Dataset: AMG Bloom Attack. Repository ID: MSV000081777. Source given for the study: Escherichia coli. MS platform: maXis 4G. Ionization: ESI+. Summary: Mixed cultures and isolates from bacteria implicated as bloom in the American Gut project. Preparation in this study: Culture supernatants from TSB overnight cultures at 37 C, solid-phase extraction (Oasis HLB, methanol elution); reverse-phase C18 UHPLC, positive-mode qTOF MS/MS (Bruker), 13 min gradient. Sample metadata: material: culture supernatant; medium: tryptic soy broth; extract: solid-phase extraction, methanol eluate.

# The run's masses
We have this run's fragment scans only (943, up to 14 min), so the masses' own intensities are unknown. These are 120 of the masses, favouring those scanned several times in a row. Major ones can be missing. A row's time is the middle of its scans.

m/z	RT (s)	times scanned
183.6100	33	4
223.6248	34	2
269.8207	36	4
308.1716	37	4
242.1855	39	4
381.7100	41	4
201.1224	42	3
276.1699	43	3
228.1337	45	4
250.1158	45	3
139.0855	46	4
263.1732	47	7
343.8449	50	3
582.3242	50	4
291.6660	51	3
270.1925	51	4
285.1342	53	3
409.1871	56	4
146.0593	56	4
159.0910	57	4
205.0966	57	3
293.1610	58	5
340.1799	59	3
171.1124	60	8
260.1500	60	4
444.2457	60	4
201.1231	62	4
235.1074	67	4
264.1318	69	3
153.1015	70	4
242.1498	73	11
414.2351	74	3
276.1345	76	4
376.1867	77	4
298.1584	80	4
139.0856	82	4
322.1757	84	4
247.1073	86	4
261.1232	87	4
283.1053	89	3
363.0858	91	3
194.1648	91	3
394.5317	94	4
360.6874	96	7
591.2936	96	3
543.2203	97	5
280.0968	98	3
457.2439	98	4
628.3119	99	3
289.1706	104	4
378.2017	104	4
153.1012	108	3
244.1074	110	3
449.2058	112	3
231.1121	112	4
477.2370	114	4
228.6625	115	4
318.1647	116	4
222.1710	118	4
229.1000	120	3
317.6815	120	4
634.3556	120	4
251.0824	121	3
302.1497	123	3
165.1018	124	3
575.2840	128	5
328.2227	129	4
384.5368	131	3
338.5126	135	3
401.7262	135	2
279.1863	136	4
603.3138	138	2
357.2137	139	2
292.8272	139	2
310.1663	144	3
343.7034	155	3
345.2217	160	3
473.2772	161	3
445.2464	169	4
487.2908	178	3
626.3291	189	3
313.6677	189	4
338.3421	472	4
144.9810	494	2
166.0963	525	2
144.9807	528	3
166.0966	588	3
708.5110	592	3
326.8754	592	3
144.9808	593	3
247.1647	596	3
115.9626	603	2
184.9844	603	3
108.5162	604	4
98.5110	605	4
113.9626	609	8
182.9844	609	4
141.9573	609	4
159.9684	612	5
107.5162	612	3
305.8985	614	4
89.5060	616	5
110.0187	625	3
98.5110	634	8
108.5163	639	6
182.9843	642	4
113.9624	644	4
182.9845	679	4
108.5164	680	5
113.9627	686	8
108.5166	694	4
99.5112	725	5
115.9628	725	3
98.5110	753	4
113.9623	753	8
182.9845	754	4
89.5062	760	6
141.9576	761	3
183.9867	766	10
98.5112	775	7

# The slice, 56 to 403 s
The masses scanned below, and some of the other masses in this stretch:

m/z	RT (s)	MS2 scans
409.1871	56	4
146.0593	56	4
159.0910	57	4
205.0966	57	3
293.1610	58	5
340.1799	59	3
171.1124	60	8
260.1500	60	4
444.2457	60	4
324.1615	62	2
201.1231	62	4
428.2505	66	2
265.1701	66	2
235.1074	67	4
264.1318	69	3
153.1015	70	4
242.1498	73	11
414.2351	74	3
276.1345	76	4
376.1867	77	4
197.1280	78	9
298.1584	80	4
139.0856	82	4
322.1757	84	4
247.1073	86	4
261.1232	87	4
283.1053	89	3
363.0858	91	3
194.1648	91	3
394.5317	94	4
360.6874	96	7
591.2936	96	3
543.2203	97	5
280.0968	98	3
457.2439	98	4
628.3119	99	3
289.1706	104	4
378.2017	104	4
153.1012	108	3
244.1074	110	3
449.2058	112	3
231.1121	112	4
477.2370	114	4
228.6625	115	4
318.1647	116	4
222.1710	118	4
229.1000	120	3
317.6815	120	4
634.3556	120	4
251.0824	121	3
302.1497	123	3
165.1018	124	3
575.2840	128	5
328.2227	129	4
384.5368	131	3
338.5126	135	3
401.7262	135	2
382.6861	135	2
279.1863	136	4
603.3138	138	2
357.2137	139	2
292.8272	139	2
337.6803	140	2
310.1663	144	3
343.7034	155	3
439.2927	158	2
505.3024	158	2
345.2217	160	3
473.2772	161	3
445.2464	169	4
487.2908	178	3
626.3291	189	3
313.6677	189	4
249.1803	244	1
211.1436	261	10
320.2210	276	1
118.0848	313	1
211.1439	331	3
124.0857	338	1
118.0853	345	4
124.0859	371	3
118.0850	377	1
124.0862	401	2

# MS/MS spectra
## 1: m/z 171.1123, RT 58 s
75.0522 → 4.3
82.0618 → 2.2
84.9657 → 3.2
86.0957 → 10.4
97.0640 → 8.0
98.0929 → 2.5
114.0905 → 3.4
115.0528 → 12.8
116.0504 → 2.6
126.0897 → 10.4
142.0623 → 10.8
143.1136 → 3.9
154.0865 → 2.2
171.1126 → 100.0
Ion formula C8H15N2O2+; adduct and structure open. A better scan would help confirm this.

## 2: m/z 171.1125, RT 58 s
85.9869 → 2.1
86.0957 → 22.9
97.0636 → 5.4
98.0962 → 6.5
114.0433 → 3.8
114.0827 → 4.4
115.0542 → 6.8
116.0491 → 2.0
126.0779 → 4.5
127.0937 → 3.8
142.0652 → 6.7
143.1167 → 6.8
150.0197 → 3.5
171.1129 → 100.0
Ion C8H15N2O2+, likely [M+H]+ of C8H14N2O2; structure open.
Peak assignments: 86.0957 = C5H12N+; 97.0636 = C6H9O+; 98.0962 = C6H12N+; 143.1167 = C7H15N2O+; 171.1129 = C8H15N2O2+ (precursor)
Possible structures for C8H14N2O2 [M+H]+ (probability): 3-(2-methylpropyl)piperazine-2,5-dione, CC(C)CC1NC(=O)CNC1=O (9%); 3-butylpiperazine-2,5-dione, CCCCC1NC(=O)CNC1=O (4%); 5-butan-2-yl-3-methylimidazolidine-2,4-dione, CCC(C)C1NC(=O)N(C)C1=O (4%); none of these (83%)

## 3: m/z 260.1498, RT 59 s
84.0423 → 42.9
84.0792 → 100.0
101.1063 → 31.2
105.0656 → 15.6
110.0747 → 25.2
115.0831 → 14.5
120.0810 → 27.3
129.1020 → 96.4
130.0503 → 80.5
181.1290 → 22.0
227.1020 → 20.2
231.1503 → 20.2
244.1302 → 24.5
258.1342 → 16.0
Fragments with one fitting formula: 101.1063 C5H13N2+, 84.0792 C5H10N+. No formula scored well. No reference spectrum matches.

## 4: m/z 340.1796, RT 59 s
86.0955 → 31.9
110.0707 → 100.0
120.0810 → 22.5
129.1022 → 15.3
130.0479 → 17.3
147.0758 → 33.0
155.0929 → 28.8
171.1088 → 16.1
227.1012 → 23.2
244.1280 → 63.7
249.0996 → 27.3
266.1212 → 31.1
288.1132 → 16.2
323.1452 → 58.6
Likely Alogliptin, Cn1c(=O)cc(N2CCCC(N)C2)n(Cc2ccccc2C#N)c1=O or a close isomer (C18H21N5O2, [M+H]+). A better scan would help confirm this.
Peak assignments: 86.0955 = C5H12N+; 110.0707 = C5H8N3+; 120.0810 = C8H10N+; 129.1022 = C6H13N2O+; 155.0929 = C6H11N4O+
Possible structures for C18H21N5O2 [M+H]+ (probability): Alogliptin, Cn1c(=O)cc(N2CCCC(N)C2)n(Cc2ccccc2C#N)c1=O (44%); none of these (56%)

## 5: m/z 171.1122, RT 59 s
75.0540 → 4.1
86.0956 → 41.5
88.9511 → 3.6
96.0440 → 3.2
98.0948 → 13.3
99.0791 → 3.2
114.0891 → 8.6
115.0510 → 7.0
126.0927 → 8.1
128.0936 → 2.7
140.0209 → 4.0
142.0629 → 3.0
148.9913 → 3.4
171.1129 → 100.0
Ion C8H15N2O2+, likely [M+H]+ of C8H14N2O2; structure open.
Peak assignments: 75.0540 = C2H7N2O+; 86.0956 = C5H12N+; 96.0440 = C5H6NO+; 98.0948 = C6H12N+; 99.0791 = C6H11O+; 115.0510 = C4H7N2O2+; 126.0927 = C7H12NO+; 171.1129 = C8H15N2O2+ (precursor)
Possible structures (probability): Gly-Ile, CCC(C)C(NC(=O)CN)C(=O)O as [M+H-H2O]+ (14%); 3-(2-methylpropyl)piperazine-2,5-dione, CC(C)CC1NC(=O)CNC1=O as [M+H]+ (5%); 3-butylpiperazine-2,5-dione, CCCCC1NC(=O)CNC1=O as [M+H]+ (4%); none of these (77%)

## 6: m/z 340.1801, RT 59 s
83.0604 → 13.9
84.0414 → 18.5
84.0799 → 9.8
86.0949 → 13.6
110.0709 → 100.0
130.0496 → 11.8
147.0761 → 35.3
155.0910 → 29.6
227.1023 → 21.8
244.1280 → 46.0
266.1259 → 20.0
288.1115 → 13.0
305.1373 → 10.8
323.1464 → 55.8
Tentatively Alogliptin, Cn1c(=O)cc(N2CCCC(N)C2)n(Cc2ccccc2C#N)c1=O or a related isomer (C18H21N5O2, [M+H]+). A better scan would help confirm this.
Peak assignments: 83.0604 = C4H7N2+; 84.0799 = C5H10N+; 86.0949 = C5H12N+; 110.0709 = C5H8N3+; 155.0910 = C6H11N4O+; 266.1259 = C16H16N3O+; 305.1373 = C18H17N4O+; 323.1464 = C18H19N4O2+
Possible structures for C18H21N5O2 [M+H]+ (probability): Alogliptin, Cn1c(=O)cc(N2CCCC(N)C2)n(Cc2ccccc2C#N)c1=O (38%); none of these (62%)

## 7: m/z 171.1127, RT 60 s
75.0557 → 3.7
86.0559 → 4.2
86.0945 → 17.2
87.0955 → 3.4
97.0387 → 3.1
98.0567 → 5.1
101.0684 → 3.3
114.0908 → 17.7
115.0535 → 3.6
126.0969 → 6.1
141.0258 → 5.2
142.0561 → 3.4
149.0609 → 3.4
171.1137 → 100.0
Ion C8H15N2O2+, likely [M+H]+ of C8H14N2O2; structure open.

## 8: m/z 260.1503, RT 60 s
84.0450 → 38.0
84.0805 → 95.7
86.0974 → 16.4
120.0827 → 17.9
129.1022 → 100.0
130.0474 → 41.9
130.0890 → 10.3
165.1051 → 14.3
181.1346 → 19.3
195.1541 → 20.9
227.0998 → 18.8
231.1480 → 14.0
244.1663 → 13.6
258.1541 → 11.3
Best ion formula, uncertain: C13H18N5O+. The call may need more than this one scan.
Peak assignments: 84.0450 = C4H6NO+; 84.0805 = C5H10N+; 86.0974 = C5H12N+; 129.1022 = C6H13N2O+
Possible structures for C13H17N5O [M+H]+ (probability): 1,N6-Hydroxy-epoxyoctenal-adenine, CCCCCC(O)c1cnc2c3[nH]cnc3ncn12 (44%); none of these (56%)

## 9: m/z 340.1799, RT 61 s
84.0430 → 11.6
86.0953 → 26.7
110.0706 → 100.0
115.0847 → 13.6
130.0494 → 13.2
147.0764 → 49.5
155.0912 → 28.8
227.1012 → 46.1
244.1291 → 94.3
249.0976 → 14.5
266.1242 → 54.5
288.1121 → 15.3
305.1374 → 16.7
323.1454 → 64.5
Likely Alogliptin, Cn1c(=O)cc(N2CCCC(N)C2)n(Cc2ccccc2C#N)c1=O or a close isomer (C18H21N5O2, [M+H]+). A better scan would help confirm this.
Peak assignments: 86.0953 = C5H12N+; 110.0706 = C5H8N3+; 155.0912 = C6H11N4O+; 305.1374 = C18H17N4O+
Possible structures for C18H21N5O2 [M+H]+ (probability): Alogliptin, Cn1c(=O)cc(N2CCCC(N)C2)n(Cc2ccccc2C#N)c1=O (44%); none of these (56%)

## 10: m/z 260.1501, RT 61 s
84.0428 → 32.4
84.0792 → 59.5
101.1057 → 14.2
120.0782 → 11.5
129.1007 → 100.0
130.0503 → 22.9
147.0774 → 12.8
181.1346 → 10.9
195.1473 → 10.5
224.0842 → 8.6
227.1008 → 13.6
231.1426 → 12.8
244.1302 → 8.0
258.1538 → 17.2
Best ion formula, uncertain: C12H22NO5+. The call may need more than this one scan.

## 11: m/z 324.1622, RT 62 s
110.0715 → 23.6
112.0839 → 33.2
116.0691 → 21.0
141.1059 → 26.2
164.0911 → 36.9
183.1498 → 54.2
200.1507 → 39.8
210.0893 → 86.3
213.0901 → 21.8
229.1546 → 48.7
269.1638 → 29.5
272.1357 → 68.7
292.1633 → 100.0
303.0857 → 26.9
Fragments with one fitting formula: 116.0691 C5H10NO2+. No formula scored well. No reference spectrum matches.

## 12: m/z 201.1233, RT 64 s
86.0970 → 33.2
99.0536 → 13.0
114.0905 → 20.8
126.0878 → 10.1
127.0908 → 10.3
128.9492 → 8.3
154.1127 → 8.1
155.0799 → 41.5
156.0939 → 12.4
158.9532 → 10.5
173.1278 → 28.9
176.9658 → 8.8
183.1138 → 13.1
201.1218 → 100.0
Best ion formula, uncertain: C9H17N2O3+.
Peak assignments: 86.0970 = C5H12N+; 99.0536 = C4H7N2O+; 114.0905 = C6H12NO+; 155.0799 = C7H11N2O2+; 173.1278 = C8H17N2O2+; 183.1138 = C9H15N2O2+; 201.1218 = C9H17N2O3+ (precursor)
Possible structures for C9H16N2O3 [M+H]+ (probability): CC(C)CC1N=C(O)C(CO)N=C1O (19%); Cyclo-(Ile-Ser), CCC(C)C1NC(=O)C(CO)NC1=O (6%); none of these (75%)

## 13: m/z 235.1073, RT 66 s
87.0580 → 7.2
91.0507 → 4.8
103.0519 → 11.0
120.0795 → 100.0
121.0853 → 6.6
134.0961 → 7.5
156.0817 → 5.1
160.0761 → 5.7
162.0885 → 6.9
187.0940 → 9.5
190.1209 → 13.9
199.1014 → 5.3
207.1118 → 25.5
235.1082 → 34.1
Tentatively CYCLO(-PHE-SER), O=C1NC(Cc2ccccc2)C(=O)NC1CO or a related isomer (C12H14N2O3, [M+H]+).
Peak assignments: 91.0507 = C2H7N2O2+; 120.0795 = C8H10N+; 134.0961 = C9H12N+; 156.0817 = C11H10N+; 160.0761 = C10H10NO+; 207.1118 = C11H15N2O2+; 235.1082 = C12H15N2O3+ (precursor)

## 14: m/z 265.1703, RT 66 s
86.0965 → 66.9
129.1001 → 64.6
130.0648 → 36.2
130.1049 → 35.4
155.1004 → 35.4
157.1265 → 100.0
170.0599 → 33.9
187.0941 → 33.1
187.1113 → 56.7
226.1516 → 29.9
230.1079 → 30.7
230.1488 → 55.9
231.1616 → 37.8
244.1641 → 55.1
Best ion formula, uncertain: C16H22N2Na+. Another ion of the same compound would help confirm this. Some main peaks are unassigned, so the spectrum may be mixed.

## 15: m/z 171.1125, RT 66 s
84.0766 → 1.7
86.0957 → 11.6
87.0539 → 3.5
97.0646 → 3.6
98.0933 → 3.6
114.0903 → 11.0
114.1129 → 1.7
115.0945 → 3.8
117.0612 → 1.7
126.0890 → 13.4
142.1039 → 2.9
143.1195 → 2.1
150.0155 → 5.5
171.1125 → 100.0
Ion formula C8H15N2O2+; adduct and structure open. A better scan would help confirm this.

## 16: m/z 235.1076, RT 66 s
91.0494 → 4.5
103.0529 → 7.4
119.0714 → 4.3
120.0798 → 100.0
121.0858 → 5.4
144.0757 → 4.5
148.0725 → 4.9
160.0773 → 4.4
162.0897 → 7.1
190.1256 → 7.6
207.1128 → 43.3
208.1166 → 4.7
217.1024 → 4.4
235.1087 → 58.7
Likely CYCLO(-PHE-SER), O=C1NC(Cc2ccccc2)C(=O)NC1CO or a close isomer (C12H14N2O3, [M+H]+).
Peak assignments: 91.0494 = C2H7N2O2+; 103.0529 = C8H7+; 119.0714 = C5H11O3+; 120.0798 = C8H10N+; 162.0897 = C10H12NO+; 207.1128 = C11H15N2O2+; 235.1087 = C12H15N2O3+ (precursor)

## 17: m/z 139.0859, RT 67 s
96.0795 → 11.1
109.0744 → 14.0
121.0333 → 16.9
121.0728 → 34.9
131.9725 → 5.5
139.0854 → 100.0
Best ion formula, uncertain: C7H11N2O+.

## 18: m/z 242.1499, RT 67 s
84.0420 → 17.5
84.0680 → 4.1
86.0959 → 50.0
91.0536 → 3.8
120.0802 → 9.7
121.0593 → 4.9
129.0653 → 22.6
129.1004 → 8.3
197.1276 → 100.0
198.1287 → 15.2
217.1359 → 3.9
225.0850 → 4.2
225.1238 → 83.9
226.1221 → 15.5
Tentatively CC(C)CC1NC(=O)C(CCC(N)=O)NC1=O or a related isomer (C11H19N3O3, [M+H]+).
Peak assignments: 86.0959 = C5H12N+; 120.0802 = C8H10N+; 121.0593 = C3H9N2O3+; 129.0653 = C5H9N2O2+; 129.1004 = C6H13N2O+; 197.1276 = C10H17N2O2+; 225.1238 = C11H17N2O3+

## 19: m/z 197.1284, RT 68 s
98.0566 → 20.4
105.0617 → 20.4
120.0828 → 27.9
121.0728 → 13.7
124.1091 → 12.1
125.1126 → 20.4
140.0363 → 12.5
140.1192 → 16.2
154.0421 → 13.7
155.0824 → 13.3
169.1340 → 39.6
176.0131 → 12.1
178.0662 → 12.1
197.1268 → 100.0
Best ion formula, uncertain: C10H17N2O2+. A better scan would help confirm this.

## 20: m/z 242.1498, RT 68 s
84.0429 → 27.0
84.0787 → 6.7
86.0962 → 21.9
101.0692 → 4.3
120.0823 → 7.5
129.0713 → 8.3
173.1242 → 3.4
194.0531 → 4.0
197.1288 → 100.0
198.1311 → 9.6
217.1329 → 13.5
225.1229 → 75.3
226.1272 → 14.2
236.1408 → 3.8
Tentatively CC(C)CC1NC(=O)C(CCC(N)=O)NC1=O or a related isomer (C11H19N3O3, [M+H]+).
Peak assignments: 84.0429 = C4H6NO+; 86.0962 = C5H12N+; 101.0692 = C4H9N2O+; 197.1288 = C10H17N2O2+; 225.1229 = C11H17N2O3+

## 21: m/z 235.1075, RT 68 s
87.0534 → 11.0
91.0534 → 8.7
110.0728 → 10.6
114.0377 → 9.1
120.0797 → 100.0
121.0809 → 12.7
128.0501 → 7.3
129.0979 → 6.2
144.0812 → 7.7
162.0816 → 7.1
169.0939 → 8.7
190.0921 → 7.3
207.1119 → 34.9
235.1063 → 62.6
Ion C12H15N2O3+, likely [M+H]+ of C12H14N2O3; structure open.
Peak assignments: 87.0534 = C3H7N2O+; 91.0534 = C7H7+; 120.0797 = C8H10N+; 128.0501 = C9H6N+; 144.0812 = C10H10N+; 207.1119 = C11H15N2O2+; 235.1063 = C12H15N2O3+ (precursor)

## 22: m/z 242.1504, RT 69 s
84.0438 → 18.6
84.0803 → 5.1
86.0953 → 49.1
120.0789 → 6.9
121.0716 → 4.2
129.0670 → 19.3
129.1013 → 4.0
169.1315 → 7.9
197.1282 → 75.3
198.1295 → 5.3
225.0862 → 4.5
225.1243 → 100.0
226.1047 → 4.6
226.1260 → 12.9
Tentatively CC(C)CC1NC(=O)C(CCC(N)=O)NC1=O or a related isomer (C11H19N3O3, [M+H]+).
Peak assignments: 84.0438 = C4H6NO+; 84.0803 = C5H10N+; 86.0953 = C5H12N+; 120.0789 = C8H10N+; 129.0670 = C5H9N2O2+; 169.1315 = C9H17N2O+; 197.1282 = C10H17N2O2+; 225.1243 = C11H17N2O3+

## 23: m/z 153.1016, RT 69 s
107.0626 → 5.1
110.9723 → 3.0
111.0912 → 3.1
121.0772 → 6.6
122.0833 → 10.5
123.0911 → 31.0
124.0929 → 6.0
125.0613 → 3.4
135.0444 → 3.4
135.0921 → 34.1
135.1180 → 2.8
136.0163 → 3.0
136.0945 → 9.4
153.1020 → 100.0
Ion C8H13N2O+, likely [M+H]+ of C8H12N2O; structure open. A better scan would help confirm this.
Peak assignments: 111.0912 = C6H11N2+; 121.0772 = C7H9N2+; 123.0911 = C7H11N2+; 135.0921 = C8H11N2+; 153.1020 = C8H13N2O+ (precursor)
Possible structures for C8H12N2O [M+H]+ (probability): 2-(3,6-dimethylpyrazin-2-yl)ethanol, Cc1cnc(C)c(CCO)n1 (18%); Cc1cnc(CCO)c(C)n1 (in silico) (5%); 2-(5,6-dimethylpyrazin-2-yl)ethanol, Cc1ncc(CCO)nc1C (3%); none of these (74%)

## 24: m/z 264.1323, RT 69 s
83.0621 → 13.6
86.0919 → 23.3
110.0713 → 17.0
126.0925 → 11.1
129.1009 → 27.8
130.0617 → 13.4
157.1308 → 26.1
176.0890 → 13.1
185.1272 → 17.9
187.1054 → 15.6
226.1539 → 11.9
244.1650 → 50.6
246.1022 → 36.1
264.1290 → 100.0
Comes out with scan 18, and together they fit one molecule, C11H19N3O3, as [M+H]+ there and [M+Na]+ here. So this ion is probably C11H19N3NaO3+.

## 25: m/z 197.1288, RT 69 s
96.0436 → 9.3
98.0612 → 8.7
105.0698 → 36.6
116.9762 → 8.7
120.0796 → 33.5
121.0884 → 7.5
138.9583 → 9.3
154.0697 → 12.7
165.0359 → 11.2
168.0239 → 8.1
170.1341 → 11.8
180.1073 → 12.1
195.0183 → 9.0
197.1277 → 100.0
Best ion formula, uncertain: C10H17N2O2+. May be an in-source fragment.

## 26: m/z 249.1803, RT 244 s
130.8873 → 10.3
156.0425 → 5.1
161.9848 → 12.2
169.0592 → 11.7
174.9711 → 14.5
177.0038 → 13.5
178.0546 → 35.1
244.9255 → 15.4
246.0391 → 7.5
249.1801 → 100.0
Ion formula C14H26NaO2+; adduct and structure open. Another ion of the same compound would help confirm this. Some main peaks are unassigned, so the spectrum may be mixed.

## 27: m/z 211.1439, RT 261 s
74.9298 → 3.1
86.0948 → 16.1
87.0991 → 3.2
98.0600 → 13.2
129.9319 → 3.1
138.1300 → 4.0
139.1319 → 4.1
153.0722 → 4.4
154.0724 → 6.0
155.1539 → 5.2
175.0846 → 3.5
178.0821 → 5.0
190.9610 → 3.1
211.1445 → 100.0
Ion C11H19N2O2+, likely [M+H]+ of C11H18N2O2; structure open.

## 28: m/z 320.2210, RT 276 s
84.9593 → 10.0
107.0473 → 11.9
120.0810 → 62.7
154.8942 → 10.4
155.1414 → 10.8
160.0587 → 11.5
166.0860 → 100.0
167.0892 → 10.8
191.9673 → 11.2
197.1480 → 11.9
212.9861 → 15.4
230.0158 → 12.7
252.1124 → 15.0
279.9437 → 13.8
Tentatively Phe-C10:0, CCCCCCCCCC(=O)NC(Cc1ccccc1)C(=O)O or a related isomer (C19H29NO3, [M+H]+). Class: Carboxylic acids and derivatives.
Peak assignments: 107.0473 = C7H7O+; 120.0810 = C8H10N+; 155.1414 = C10H19O+; 166.0860 = C9H12NO2+
Possible structures for C19H29NO3 [M+H]+ (probability): Phe-C10:0, CCCCCCCCCC(=O)NC(Cc1ccccc1)C(=O)O (43%); 2-(3,7-dimethyloctanoylamino)-3-phenylpropanoic acid, CC(C)CCCC(C)CC(=O)NC(Cc1ccccc1)C(=O)O (9%); none of these (48%)

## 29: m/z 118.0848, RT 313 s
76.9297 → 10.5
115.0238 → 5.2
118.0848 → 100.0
Reads as inorganic or metal-containing ion. A better scan would help confirm this.

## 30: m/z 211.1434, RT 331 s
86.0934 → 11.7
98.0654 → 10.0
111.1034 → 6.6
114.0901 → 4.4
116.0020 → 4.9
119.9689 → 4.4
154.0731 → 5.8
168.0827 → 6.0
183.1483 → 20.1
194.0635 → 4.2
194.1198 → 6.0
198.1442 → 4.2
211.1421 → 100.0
Ion C11H19N2O2+, likely [M+H]+ of C11H18N2O2; structure open.

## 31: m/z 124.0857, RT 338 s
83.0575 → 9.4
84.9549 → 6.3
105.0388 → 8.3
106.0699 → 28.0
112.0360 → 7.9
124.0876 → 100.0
Ion formula C6H10N3+; adduct and structure open. A better scan would help confirm this.

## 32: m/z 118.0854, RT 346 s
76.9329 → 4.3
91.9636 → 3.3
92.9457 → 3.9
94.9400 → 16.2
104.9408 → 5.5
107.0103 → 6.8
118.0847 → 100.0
Ion formula C5H12NO2+; adduct and structure open. A better scan would help confirm this.

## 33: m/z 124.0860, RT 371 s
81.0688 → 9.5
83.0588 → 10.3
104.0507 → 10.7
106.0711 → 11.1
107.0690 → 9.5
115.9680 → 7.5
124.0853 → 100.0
Ion formula C6H10N3+; adduct and structure open. A better scan would help confirm this.

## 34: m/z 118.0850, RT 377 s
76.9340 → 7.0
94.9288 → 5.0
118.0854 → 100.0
Best ion formula, uncertain: C5H12NO2+. A better scan would help confirm this.

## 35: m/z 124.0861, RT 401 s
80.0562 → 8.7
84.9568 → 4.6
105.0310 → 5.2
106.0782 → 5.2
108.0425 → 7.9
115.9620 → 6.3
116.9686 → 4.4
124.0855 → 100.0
Best ion formula, uncertain: C6H10N3+. A better scan would help confirm this.

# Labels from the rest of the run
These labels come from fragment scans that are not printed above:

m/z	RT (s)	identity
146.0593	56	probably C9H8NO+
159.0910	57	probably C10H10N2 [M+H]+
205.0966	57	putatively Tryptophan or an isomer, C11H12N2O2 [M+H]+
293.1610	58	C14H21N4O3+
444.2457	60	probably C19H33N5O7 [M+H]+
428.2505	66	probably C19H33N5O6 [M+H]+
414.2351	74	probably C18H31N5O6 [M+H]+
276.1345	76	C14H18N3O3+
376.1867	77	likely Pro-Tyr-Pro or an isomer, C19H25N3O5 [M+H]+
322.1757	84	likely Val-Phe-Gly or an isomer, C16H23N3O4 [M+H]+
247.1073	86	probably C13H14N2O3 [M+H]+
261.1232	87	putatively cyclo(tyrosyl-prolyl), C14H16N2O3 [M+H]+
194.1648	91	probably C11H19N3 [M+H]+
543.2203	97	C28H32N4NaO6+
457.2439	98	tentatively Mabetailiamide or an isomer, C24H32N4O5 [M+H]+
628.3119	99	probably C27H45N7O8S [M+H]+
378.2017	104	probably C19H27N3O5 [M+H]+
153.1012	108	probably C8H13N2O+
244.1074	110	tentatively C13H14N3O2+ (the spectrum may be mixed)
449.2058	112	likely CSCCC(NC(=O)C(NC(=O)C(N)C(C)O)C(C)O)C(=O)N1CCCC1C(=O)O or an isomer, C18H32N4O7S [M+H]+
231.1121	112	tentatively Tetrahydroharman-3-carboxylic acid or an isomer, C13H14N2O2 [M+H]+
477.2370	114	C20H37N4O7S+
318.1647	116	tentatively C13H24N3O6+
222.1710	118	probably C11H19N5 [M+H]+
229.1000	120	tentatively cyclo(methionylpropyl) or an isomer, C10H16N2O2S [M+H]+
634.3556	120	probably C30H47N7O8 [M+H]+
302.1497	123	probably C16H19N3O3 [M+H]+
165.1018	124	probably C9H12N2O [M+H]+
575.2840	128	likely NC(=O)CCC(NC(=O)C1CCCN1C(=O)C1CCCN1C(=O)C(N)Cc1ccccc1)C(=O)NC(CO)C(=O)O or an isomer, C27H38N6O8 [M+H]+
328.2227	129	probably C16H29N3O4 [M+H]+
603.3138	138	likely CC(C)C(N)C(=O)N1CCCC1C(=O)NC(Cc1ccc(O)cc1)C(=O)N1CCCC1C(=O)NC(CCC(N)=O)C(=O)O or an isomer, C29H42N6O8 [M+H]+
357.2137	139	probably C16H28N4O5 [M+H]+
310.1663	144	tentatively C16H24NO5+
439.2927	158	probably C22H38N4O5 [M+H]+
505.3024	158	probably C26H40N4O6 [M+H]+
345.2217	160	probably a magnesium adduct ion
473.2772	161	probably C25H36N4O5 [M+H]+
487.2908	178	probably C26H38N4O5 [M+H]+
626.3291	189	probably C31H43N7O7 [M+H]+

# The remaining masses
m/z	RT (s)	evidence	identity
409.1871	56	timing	probably [2M+H]+ of the molecule that gives 205.0966 (putatively Tryptophan or an isomer)
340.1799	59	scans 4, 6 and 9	likely Alogliptin or an isomer, C18H21N5O2 [M+H]+
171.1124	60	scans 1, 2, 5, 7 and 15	probably C8H14N2O2 [M+H]+
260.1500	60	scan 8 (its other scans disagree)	tentatively C13H18N5O+
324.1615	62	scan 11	not assigned
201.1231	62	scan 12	tentatively C9H17N2O3+
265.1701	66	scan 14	tentatively C16H22N2Na+ (the spectrum may be mixed)
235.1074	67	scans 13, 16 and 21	likely CYCLO(-PHE-SER) or an isomer, C12H14N2O3 [M+H]+
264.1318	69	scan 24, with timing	probably [M+Na]+ of the molecule that gives 242.1498 (tentatively CC(C)CC1NC(=O)C(CCC(N)=O)NC1=O or an isomer)
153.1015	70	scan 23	probably C8H12N2O [M+H]+
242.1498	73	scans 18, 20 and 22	tentatively CC(C)CC1NC(=O)C(CCC(N)=O)NC1=O or an isomer, C11H19N3O3 [M+H]+
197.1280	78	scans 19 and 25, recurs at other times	tentatively C10H17N2O2+ (perhaps background, or a peak's tail)
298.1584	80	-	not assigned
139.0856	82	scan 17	tentatively C7H11N2O+
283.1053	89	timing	probably [M+Na]+ of the molecule that gives 261.1232 (putatively cyclo(tyrosyl-prolyl))
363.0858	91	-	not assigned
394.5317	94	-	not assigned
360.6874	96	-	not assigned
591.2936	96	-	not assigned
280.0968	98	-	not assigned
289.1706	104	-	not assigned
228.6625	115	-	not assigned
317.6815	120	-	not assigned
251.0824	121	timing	probably [M+Na]+ of the molecule that gives 229.1000 (tentatively cyclo(methionylpropyl) or an isomer)
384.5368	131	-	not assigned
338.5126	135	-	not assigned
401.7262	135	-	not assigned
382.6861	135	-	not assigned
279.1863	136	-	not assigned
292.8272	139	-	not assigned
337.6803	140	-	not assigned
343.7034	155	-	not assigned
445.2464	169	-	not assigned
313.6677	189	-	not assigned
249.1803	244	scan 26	probably C14H26NaO2+ (the spectrum may be mixed)
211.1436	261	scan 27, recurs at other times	probably C11H18N2O2 [M+H]+ (perhaps background, or a peak's tail)
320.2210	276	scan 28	tentatively Phe-C10:0 or an isomer, C19H29NO3 [M+H]+
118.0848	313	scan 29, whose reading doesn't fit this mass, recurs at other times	not assigned (perhaps background, or a peak's tail)
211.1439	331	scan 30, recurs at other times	probably C11H18N2O2 [M+H]+ (perhaps background, or a peak's tail)
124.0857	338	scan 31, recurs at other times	probably C6H10N3+ (perhaps background, or a peak's tail)
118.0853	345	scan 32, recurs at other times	probably C5H12NO2+ (perhaps background, or a peak's tail)
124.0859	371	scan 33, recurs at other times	probably C6H10N3+ (perhaps background, or a peak's tail)
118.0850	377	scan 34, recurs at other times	tentatively C5H12NO2+ (perhaps background, or a peak's tail)
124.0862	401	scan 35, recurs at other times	tentatively C6H10N3+ (perhaps background, or a peak's tail)

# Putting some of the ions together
- At 57 s, 2 masses probably come from one molecule, putatively Tryptophan or an isomer (C11H12N2O2): 205.0966 [M+H]+ and 409.1871 [2M+H]+.
- At 73 s, 2 masses probably come from one molecule, tentatively CC(C)CC1NC(=O)C(CCC(N)=O)NC1=O or an isomer (C11H19N3O3): 242.1498 [M+H]+ and 264.1318 [M+Na]+.
- At 87 s, 2 masses probably come from one molecule, putatively cyclo(tyrosyl-prolyl) (C14H16N2O3): 261.1232 [M+H]+ and 283.1053 [M+Na]+.
- At 120 s, 2 masses probably come from one molecule, tentatively cyclo(methionylpropyl) or an isomer (C10H16N2O2S): 229.1000 [M+H]+ and 251.0824 [M+Na]+.